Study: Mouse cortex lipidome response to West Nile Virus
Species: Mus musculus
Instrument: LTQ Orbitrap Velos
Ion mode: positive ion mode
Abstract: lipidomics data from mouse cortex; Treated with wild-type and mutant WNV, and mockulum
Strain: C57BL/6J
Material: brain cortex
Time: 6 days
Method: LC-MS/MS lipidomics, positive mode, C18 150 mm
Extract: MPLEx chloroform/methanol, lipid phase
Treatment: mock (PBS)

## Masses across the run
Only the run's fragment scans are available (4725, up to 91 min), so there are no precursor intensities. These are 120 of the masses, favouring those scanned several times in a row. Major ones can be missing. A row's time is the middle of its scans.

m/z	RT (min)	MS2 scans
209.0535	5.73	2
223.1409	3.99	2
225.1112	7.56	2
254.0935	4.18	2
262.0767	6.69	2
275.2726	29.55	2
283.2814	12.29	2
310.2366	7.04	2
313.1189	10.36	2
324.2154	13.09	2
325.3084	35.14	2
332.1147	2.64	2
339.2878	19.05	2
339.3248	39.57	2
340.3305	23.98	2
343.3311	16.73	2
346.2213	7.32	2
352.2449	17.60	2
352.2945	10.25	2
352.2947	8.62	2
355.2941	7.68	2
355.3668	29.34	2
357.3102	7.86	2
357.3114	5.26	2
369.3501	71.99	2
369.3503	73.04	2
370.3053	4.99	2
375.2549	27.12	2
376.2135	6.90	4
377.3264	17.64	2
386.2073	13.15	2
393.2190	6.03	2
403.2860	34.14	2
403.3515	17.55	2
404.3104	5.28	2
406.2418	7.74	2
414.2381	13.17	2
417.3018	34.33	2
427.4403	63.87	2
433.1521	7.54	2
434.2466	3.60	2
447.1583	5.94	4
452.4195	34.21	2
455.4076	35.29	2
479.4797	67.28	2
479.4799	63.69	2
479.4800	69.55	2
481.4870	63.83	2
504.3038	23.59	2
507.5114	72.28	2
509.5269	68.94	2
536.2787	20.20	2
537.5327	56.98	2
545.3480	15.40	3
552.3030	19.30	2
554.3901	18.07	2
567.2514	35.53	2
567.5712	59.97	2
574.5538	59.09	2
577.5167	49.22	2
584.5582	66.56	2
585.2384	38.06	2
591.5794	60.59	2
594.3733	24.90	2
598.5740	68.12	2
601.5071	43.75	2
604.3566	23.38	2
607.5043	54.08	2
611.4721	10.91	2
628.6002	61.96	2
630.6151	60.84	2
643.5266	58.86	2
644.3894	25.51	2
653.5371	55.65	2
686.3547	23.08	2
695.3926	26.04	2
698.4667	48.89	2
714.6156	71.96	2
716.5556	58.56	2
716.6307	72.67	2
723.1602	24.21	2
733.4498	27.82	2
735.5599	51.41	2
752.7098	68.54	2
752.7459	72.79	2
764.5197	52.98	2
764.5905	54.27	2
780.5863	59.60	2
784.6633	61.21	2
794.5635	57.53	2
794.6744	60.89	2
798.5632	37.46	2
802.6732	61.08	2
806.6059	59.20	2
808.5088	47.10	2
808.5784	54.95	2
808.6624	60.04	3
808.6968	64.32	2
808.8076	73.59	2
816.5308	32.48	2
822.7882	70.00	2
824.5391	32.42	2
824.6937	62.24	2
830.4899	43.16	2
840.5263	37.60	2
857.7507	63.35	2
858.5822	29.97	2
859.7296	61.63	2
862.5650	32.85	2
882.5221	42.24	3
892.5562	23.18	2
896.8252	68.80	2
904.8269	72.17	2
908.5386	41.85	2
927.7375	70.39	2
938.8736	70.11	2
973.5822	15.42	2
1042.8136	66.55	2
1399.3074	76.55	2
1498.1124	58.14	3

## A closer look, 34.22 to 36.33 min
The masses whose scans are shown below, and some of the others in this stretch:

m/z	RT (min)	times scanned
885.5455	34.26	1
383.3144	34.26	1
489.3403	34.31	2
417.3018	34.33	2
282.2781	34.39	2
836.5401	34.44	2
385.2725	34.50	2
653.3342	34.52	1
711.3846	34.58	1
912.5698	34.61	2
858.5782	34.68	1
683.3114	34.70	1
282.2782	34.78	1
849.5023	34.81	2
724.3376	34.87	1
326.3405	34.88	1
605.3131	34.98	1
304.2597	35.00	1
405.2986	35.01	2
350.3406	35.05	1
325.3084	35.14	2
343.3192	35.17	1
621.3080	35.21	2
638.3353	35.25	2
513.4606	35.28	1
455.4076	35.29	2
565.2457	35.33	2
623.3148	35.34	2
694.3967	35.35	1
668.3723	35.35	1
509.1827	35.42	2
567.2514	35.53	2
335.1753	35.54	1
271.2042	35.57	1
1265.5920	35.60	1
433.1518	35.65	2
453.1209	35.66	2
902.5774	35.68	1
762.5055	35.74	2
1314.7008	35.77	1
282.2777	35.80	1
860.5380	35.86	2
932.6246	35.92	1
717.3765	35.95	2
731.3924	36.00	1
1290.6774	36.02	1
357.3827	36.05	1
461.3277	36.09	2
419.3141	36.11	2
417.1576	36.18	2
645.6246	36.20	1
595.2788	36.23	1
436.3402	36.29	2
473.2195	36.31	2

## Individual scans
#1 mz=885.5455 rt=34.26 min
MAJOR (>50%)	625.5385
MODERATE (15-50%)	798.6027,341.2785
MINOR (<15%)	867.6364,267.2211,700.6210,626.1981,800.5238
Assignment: A weak lead: PI 38:5, C47H81O13P, [M+H]+. This scan alone may not settle the call. Confidence 0.69.
Annotated peaks: 625.5385 C38H73O6+

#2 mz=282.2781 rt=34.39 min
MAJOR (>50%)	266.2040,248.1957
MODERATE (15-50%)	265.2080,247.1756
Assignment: Best ion formula, uncertain: C18H36NO+. Some main peaks are unassigned, so the spectrum may be mixed.

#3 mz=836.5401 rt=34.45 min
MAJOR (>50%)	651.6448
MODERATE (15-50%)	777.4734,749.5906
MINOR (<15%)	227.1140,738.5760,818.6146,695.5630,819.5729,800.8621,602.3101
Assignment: Composition C46H79NO10P+; not identified further. This scan alone may not settle the call. Some main peaks are unassigned, so the spectrum may be mixed.

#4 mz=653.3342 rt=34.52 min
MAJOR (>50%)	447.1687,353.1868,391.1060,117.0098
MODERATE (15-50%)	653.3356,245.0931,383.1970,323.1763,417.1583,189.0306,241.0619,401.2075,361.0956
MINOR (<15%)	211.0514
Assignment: Best ion formula, uncertain: C34H55O8P2+. Confidence 0.57.
Annotated peaks: 653.3356 precursor; 447.1687 C20H33O7P2+; 417.1583 C19H31O6P2+; 391.1060 C16H25O7P2+; 383.1970 C20H32O5P+; 361.0956 C15H23O6P2+; 353.1868 C19H30O4P+; 323.1763 C18H28O3P+; 245.0931 C11H18O4P+; 241.0619 C11H14O4P+; 211.0514 C10H12O3P+; 189.0306 C7H10O4P+

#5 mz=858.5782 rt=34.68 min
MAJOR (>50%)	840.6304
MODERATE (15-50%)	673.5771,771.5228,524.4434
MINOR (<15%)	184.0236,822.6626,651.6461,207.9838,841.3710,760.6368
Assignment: Best ion formula, uncertain: C46H85NO11P+. This scan alone may not settle the call.

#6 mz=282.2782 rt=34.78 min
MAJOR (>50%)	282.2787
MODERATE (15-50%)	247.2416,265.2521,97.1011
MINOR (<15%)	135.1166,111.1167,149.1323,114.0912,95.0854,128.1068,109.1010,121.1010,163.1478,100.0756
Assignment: A weak lead: FA 18:1 amide, C18H35NO, [M+H]+. Confidence 0.53.
Annotated peaks: 282.2787 precursor; 265.2521 C18H33O+; 247.2416 C18H31+; 149.1323 C11H17+; 135.1166 C10H15+; 128.1068 C7H14NO+; 121.1010 C9H13+; 114.0912 C6H12NO+; 111.1167 C8H15+; 109.1010 C8H13+; 100.0756 C5H10NO+; 97.1011 C7H13+; 95.0854 C7H11+

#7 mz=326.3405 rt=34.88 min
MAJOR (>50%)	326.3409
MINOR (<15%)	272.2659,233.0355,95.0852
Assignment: Best ion formula, uncertain: C21H44NO+. This scan alone may not settle the call.

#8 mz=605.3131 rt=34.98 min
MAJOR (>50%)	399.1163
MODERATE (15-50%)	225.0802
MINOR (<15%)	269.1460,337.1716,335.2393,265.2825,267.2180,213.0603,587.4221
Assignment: Best ion formula, uncertain: C33H51O6P2+. This scan alone may not settle the call.

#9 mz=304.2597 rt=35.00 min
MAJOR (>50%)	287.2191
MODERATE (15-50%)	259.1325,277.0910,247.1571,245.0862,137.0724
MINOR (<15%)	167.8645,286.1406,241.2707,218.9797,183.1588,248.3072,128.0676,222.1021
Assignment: Composition C18H35NNaO+; not identified further. Another ion of the same compound would help confirm this.

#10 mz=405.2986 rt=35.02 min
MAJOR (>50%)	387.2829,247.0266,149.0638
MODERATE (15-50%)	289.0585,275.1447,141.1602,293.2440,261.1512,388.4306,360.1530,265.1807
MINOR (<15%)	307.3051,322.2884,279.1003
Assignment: Best ion formula, uncertain: C25H41O4+. Some main peaks are unassigned, so the spectrum may be mixed.

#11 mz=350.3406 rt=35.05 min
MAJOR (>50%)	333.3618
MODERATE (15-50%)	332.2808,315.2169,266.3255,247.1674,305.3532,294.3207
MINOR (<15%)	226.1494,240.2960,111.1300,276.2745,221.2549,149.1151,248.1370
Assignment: Composition C23H44NO+; not identified further. This scan alone may not settle the call.

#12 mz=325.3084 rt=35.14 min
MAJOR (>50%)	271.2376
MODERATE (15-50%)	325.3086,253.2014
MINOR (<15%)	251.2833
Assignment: Composition C21H41O2+; not identified further. This scan alone may not settle the call. Some main peaks are unassigned, so the spectrum may be mixed.

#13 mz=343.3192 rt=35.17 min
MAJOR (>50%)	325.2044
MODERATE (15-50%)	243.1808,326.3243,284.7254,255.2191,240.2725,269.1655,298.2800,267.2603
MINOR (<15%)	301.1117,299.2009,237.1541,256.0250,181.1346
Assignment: Best ion formula, uncertain: C21H43O3+. Some main peaks are unassigned, so the spectrum may be mixed.

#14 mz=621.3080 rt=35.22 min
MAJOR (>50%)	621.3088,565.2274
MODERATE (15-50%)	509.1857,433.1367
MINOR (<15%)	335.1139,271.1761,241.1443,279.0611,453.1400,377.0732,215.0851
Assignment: Composition C33H51O7P2+; not identified further. This scan alone may not settle the call.

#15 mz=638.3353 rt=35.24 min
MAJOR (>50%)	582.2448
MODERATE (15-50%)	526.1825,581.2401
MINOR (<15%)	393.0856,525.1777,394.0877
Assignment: Best ion formula, uncertain: C33H54NO7P2+. Another ion of the same compound would help confirm this. Some main peaks are unassigned, so the spectrum may be mixed.

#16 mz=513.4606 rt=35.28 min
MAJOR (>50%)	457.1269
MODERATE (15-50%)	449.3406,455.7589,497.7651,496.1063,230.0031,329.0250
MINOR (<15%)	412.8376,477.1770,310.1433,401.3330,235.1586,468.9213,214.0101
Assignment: Best ion formula, uncertain: C30H61N2O4+. This scan alone may not settle the call.

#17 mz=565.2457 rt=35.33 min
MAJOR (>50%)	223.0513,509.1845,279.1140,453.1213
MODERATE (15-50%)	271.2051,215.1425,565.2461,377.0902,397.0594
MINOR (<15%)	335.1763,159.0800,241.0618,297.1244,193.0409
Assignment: Best ion formula, uncertain: C29H43O7P2+. Confidence 0.58.
Annotated peaks: 565.2461 precursor; 509.1845 C25H35O7P2+; 453.1213 C21H27O7P2+; 397.0594 C17H19O7P2+; 377.0902 C15H23O7P2+; 335.1763 C19H28O3P+; 297.1244 C15H22O4P+; 279.1140 C15H20O3P+; 271.2051 C19H27O+; 241.0618 C11H14O4P+; 223.0513 C11H12O3P+; 215.1425 C15H19O+; 159.0800 C11H11O+

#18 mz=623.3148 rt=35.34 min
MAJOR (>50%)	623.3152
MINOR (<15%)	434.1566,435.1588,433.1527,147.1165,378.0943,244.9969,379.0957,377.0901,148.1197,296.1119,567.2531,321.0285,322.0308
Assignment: Best ion formula, uncertain: C33H51O7P2+. What was isolated is the M+2 isotope of that ion.

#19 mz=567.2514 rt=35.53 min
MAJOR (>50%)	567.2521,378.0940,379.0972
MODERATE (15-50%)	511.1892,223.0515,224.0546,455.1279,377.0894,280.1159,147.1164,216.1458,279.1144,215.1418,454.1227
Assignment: Neutral losses: C4H8 to 511.1892. Low-mass fragments fit 147.1164 C11H15+.

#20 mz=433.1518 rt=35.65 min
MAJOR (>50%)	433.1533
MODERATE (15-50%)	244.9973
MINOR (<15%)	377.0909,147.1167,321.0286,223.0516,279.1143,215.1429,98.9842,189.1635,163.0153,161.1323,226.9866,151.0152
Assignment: Neutral losses: C4H8 to 377.0909. Low-mass fragments fit 161.1323 C12H17+, 147.1167 C11H15+. Formula candidates: C19H31O7P2+, score 0.38; C24H27NaO4P+, score 0.11.

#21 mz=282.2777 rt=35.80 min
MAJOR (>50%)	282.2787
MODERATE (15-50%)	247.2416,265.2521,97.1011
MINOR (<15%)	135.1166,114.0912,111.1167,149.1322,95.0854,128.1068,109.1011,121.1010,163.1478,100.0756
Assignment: A weak lead: FA 18:1 amide, C18H35NO, [M+H]+. Confidence 0.53.
Annotated peaks: 282.2787 precursor; 265.2521 C18H33O+; 247.2416 C18H31+; 149.1322 C11H17+; 135.1166 C10H15+; 128.1068 C7H14NO+; 121.1010 C9H13+; 114.0912 C6H12NO+; 111.1167 C8H15+; 109.1011 C8H13+; 100.0756 C5H10NO+; 97.1011 C7H13+; 95.0854 C7H11+

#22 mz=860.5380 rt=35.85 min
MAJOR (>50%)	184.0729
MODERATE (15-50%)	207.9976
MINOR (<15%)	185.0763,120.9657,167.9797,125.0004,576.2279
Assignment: Best ion formula, uncertain: C48H79NO10P+. Another ion of the same compound would help confirm this. Confidence 0.80.
Annotated peaks: 184.0729 C5H15NO4P+; 125.0004 C2H6O4P+

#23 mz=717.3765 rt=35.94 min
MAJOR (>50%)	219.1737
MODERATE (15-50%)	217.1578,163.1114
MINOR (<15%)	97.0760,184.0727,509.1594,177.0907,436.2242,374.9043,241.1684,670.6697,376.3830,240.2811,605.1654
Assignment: Low-mass fragments fit 163.1114 C11H15O+, 97.0760 C5H9N2+.

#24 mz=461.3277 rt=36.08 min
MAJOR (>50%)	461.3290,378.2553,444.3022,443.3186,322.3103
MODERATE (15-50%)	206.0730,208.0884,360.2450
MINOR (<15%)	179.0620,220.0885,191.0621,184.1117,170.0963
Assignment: Neutral losses: NH3 to 444.3022, H2O to 443.3186. Formula candidates: C28H46ClN2O+, score 0.58. Top candidate: [M+H]+ of C28H45ClN2O. Under C28H46ClN2O+: fragments: 444.3022 C28H43ClNO+, 443.3186 C28H44ClN2+, 378.2553 C23H37ClNO+, 360.2450 C23H35ClN+, 322.3103 C21H40NO+, 220.0885 C13H15ClN+, 208.0884 C12H15ClN+, 206.0730 C12H13ClN+, 191.0621 C12H12Cl+, 184.1117 C13H14N+, 179.0620 C11H12Cl+, 170.0963 C12H12N+.

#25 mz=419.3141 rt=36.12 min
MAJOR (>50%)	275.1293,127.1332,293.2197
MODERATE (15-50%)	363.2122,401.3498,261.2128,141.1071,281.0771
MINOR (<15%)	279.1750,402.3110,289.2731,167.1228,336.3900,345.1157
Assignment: Composition C26H43O4+; not identified further. This scan alone may not settle the call. Some main peaks are unassigned, so the spectrum may be mixed.

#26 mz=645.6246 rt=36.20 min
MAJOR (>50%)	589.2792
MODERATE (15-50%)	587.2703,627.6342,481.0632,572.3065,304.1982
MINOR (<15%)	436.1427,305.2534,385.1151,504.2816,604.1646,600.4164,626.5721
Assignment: Best ion formula, uncertain: C40H82N2NaO2+. Another ion of the same compound would help confirm this.

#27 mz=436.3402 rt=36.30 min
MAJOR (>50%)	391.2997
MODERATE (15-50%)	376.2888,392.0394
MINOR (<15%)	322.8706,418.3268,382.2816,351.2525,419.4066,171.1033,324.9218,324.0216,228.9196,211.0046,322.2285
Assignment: Best ion formula, uncertain: C26H46NO4+. Some main peaks are unassigned, so the spectrum may be mixed.

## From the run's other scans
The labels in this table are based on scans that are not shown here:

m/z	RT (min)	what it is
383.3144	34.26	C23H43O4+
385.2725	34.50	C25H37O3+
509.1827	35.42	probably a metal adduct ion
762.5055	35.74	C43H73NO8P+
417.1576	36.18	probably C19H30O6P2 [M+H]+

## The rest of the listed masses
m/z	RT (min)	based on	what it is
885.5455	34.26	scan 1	tentatively PI 38:5, C47H81O13P [M+H]+
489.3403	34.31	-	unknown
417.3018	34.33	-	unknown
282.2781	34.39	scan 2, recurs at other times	tentatively C18H36NO+ (the spectrum may be mixed) (perhaps background, or a peak's tail)
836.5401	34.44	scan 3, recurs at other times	probably C46H79NO10P+ (the spectrum may be mixed) (perhaps background, or a peak's tail)
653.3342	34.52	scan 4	tentatively C34H55O8P2+
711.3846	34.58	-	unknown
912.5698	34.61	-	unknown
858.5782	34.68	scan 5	tentatively C46H85NO11P+
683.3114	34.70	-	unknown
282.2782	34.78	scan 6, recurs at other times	tentatively FA 18:1 amide, C18H35NO [M+H]+, usually a lab contaminant (perhaps background, or a peak's tail)
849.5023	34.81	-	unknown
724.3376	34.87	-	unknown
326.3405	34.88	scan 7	tentatively C21H44NO+
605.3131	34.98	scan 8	tentatively C33H51O6P2+
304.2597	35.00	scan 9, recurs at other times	probably C18H35NNaO+ (perhaps background, or a peak's tail)
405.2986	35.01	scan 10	tentatively C25H41O4+ (the spectrum may be mixed)
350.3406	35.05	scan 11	probably C23H44NO+
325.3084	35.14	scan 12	probably C21H41O2+ (the spectrum may be mixed)
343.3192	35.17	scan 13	tentatively C21H43O3+ (the spectrum may be mixed)
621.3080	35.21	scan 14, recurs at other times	probably C33H51O7P2+ (perhaps background, or a peak's tail)
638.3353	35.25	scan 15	tentatively C33H54NO7P2+ (the spectrum may be mixed)
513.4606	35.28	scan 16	tentatively C30H61N2O4+
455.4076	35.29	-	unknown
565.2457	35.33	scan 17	tentatively C29H43O7P2+
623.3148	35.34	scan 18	perhaps an isotope peak of C33H51O7P2+
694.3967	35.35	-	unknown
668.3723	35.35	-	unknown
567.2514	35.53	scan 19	unknown
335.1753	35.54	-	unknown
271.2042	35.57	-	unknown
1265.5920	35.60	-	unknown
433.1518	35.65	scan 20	unknown
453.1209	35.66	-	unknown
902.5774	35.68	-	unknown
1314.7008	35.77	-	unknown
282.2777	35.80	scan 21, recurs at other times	tentatively FA 18:1 amide, C18H35NO [M+H]+, usually a lab contaminant (perhaps background, or a peak's tail)
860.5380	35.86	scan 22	tentatively C48H79NO10P+
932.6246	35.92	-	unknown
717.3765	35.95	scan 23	unknown
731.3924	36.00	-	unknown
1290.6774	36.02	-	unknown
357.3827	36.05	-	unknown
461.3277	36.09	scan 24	unknown
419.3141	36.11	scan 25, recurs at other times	probably C26H43O4+ (the spectrum may be mixed) (perhaps background, or a peak's tail)
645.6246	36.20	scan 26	tentatively C40H82N2NaO2+
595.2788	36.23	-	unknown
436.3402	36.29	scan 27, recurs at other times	tentatively C26H46NO4+ (the spectrum may be mixed) (perhaps background, or a peak's tail)
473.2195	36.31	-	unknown